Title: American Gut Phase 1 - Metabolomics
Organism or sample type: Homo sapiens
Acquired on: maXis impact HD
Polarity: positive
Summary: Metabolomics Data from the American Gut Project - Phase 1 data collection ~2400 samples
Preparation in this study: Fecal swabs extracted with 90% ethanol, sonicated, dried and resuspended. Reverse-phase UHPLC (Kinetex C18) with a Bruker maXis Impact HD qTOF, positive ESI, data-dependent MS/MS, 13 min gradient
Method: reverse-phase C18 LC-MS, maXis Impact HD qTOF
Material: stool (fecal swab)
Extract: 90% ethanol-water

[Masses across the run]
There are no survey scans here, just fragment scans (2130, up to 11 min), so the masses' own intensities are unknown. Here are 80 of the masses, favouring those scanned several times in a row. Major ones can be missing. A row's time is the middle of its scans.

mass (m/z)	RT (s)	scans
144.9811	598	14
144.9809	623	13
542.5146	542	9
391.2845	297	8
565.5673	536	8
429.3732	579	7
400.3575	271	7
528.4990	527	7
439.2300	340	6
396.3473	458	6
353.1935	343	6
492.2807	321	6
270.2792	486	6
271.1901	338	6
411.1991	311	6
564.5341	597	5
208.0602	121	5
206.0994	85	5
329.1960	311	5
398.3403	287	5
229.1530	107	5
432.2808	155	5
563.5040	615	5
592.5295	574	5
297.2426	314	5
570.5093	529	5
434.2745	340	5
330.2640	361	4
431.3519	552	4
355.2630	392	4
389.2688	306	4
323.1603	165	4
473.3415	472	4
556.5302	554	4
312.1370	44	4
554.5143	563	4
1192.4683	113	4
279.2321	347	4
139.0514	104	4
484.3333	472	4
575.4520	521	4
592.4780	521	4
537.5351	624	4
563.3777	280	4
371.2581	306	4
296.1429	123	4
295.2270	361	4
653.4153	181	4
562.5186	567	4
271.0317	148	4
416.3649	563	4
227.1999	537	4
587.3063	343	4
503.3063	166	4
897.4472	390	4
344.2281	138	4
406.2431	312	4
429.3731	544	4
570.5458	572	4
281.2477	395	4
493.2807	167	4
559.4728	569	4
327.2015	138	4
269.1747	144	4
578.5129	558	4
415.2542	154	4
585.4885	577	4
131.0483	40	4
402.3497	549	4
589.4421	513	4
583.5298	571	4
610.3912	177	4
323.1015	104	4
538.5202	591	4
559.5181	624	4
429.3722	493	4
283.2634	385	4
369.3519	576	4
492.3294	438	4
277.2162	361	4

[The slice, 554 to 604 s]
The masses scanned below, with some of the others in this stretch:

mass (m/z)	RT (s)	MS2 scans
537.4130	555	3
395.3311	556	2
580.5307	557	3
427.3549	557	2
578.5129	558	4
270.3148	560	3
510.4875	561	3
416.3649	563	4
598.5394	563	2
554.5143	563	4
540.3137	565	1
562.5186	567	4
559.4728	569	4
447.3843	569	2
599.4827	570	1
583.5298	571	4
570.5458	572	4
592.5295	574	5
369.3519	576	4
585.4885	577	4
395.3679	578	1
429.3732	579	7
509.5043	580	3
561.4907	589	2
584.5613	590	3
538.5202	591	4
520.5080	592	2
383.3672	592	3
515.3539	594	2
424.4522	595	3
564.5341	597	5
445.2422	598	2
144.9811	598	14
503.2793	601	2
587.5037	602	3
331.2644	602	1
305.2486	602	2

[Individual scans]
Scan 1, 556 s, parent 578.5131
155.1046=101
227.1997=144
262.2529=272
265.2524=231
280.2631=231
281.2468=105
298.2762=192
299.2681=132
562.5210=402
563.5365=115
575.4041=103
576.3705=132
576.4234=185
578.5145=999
Best ion formula, uncertain: C36H68NO4+. This scan alone may not settle the call.

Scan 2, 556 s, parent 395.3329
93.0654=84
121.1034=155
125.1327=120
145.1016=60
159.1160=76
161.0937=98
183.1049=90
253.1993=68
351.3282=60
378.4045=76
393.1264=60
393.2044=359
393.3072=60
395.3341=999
Low-mass fragments fit 159.1160 C12H15+, 125.1327 C9H17+.

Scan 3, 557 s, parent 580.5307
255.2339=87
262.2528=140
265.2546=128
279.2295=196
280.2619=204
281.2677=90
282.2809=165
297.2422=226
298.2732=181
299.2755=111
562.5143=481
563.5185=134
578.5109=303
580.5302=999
The ion is C36H70NO4+.

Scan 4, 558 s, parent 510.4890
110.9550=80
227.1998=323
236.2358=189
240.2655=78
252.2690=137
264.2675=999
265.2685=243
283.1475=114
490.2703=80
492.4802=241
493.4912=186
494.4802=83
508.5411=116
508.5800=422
Probably Cer 32:1;O2, C32H63NO3, as [M+H]+.
Peak formulas, by exact mass:
- 227.1998 = C14H27O2+
- 236.2358 = C16H30N+
- 264.2675 = C18H34N+

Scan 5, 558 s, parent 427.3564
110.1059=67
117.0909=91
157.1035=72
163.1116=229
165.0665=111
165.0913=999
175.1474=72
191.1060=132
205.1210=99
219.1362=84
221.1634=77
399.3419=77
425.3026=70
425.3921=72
C29H47O2+; most likely C29H46O2 as [M+H]+. No structure assigned.
Peak formulas, by exact mass:
- 117.0909 = C6H13O2+
- 163.1116 = C11H15O+
- 165.0913 = C10H13O2+
- 175.1474 = C13H19+
- 191.1060 = C12H15O2+
- 205.1210 = C13H17O2+
- 219.1362 = C14H19O2+

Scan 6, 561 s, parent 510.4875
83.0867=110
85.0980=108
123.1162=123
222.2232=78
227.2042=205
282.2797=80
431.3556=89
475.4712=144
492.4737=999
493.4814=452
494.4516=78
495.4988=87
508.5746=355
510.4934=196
The ion is C32H64NO3+.

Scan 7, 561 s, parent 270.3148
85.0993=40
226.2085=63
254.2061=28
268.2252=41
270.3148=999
Best ion formula, uncertain: C18H40N+.

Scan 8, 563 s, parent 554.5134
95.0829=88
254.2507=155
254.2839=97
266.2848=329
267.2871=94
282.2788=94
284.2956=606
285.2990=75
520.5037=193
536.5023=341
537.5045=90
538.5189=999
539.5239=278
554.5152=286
The ion is C34H68NO4+. This scan alone may not settle the call.

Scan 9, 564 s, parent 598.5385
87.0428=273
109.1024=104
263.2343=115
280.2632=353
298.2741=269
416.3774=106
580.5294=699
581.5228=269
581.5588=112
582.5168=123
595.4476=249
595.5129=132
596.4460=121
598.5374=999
Best ion formula, uncertain: C36H72NO5+. This scan alone may not settle the call.

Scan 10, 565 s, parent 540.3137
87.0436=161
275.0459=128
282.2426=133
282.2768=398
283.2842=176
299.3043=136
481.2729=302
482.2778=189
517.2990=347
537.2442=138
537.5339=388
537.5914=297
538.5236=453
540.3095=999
Low-mass fragments fit 87.0436 C4H7O2+.

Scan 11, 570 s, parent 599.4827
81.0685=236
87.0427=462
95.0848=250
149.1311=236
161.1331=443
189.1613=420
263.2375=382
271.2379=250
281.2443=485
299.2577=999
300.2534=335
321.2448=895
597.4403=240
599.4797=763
Low-mass fragments fit 95.0848 C7H11+.

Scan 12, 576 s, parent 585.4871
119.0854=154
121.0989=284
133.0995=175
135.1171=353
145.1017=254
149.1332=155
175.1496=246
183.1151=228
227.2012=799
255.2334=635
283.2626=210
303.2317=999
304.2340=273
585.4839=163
Best ion formula, uncertain: C38H65O4+. This scan alone may not settle the call.

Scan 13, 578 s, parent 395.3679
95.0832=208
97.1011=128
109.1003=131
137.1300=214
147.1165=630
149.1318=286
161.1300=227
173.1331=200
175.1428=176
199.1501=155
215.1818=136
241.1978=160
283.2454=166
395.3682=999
Best ion formula, uncertain: C29H47+.

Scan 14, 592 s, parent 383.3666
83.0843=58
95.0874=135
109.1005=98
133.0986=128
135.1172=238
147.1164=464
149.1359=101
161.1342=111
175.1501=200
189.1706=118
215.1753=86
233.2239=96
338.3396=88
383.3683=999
Low-mass fragments fit 147.1164 C11H15+, 109.1005 C8H13+.

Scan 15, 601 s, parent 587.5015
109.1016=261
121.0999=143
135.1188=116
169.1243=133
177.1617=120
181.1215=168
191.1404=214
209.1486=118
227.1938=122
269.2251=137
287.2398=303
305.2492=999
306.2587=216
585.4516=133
Best ion formula, uncertain: C38H67O4+. This scan alone may not settle the call.

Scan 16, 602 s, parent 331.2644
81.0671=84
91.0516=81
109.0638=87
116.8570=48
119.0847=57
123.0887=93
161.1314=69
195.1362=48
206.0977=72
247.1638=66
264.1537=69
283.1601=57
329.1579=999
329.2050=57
Best ion formula, uncertain: C22H35O2+. The call may need more than this one scan. Much of the strong signal is not assigned to this ion.

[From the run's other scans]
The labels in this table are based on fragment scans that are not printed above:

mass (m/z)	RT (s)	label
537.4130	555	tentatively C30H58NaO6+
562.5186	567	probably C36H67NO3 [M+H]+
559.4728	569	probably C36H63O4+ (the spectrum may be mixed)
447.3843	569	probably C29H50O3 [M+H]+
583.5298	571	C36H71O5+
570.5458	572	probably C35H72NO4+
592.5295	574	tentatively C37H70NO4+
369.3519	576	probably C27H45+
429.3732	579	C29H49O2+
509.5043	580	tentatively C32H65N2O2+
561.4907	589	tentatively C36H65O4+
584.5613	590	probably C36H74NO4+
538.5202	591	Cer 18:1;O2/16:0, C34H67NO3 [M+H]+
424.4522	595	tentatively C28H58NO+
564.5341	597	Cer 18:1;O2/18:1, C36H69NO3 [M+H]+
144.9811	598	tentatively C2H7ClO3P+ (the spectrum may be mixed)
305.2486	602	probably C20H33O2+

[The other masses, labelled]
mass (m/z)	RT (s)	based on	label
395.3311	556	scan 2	no label
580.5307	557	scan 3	probably C36H70NO4+
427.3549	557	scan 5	probably C29H46O2 [M+H]+
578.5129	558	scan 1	tentatively C36H68NO4+
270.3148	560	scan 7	tentatively C18H40N+
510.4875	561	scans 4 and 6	likely Cer 32:1;O2, C32H63NO3 [M+H]+
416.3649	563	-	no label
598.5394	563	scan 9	tentatively C36H72NO5+
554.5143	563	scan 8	probably C34H68NO4+
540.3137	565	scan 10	no label
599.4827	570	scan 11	no label
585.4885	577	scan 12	tentatively C38H65O4+
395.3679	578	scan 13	tentatively C29H47+
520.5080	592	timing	probably [M+H-H2O]+ of the molecule that gives 538.5202 (Cer 18:1;O2/16:0)
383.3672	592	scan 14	no label
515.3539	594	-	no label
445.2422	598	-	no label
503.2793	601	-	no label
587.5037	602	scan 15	tentatively C38H67O4+
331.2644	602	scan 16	tentatively C22H35O2+ (the spectrum may be mixed)

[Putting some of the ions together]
- At 591 s, 2 masses probably come from one molecule, Cer 18:1;O2/16:0 (C34H67NO3): 538.5202 [M+H]+ and 520.5080 [M+H-H2O]+.